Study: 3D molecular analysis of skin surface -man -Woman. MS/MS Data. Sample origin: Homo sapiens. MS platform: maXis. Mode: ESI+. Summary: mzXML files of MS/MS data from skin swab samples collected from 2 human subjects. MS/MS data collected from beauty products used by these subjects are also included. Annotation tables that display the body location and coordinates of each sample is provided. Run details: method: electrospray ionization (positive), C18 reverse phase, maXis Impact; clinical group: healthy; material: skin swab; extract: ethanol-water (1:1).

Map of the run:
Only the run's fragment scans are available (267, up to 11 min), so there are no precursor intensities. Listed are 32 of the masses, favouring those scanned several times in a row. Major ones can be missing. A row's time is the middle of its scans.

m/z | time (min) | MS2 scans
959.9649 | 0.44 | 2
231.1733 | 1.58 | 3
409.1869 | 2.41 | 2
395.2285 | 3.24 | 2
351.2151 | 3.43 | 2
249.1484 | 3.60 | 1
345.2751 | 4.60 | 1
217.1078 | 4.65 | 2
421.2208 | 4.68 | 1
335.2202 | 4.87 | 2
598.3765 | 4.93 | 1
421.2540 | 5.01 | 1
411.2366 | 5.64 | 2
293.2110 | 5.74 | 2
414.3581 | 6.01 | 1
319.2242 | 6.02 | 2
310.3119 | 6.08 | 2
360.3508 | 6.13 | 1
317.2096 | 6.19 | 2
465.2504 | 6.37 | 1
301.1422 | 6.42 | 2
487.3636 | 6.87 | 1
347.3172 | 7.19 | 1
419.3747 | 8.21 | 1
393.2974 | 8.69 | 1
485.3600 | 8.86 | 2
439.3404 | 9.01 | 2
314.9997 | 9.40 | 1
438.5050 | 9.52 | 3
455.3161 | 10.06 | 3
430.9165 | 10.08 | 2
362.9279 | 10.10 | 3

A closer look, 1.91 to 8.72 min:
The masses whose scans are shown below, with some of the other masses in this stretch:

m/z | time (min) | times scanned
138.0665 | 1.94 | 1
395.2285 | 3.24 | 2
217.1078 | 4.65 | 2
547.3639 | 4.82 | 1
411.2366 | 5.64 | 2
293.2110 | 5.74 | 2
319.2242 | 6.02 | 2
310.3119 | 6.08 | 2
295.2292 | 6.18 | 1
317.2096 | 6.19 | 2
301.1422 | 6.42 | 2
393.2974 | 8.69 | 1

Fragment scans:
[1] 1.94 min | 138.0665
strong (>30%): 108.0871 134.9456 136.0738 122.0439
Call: Ion formula probably C6H8N3O+. Some main peaks are unassigned, so the spectrum may be mixed.

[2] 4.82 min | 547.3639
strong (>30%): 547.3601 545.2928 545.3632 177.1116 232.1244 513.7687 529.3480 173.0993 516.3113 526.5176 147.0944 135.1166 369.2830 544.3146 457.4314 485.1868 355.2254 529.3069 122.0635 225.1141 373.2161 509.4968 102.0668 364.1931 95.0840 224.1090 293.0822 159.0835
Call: Ion formula probably C32H51O7+. Some main peaks are unassigned, so the spectrum may be mixed.

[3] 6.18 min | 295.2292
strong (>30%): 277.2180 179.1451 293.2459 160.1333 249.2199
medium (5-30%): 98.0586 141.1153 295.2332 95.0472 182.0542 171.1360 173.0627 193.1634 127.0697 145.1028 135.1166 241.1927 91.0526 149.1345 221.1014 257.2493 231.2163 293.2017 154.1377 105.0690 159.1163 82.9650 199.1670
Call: Ion formula probably C18H31O3+. A better scan would help confirm this. Some main peaks are unassigned, so the spectrum may be mixed.

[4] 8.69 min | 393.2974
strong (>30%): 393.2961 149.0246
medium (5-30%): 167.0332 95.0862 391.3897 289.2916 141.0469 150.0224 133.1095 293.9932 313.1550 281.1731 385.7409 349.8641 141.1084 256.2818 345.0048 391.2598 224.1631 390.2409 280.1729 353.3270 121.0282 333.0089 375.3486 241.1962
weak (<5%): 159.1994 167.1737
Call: Ion formula probably C22H42NaO4+. The call may need more than this one scan.

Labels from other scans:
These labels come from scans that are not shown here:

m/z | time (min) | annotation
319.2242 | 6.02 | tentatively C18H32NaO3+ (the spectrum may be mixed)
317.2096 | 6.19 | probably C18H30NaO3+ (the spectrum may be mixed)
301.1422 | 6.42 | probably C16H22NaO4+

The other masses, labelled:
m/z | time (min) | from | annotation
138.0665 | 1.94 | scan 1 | tentatively C6H8N3O+ (the spectrum may be mixed)
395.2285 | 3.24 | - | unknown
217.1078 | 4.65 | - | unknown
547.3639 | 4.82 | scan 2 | tentatively C32H51O7+ (the spectrum may be mixed)
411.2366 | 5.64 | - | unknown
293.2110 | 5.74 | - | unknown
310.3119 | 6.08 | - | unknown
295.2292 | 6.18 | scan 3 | tentatively C18H31O3+ (the spectrum may be mixed)
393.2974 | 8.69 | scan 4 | tentatively C22H42NaO4+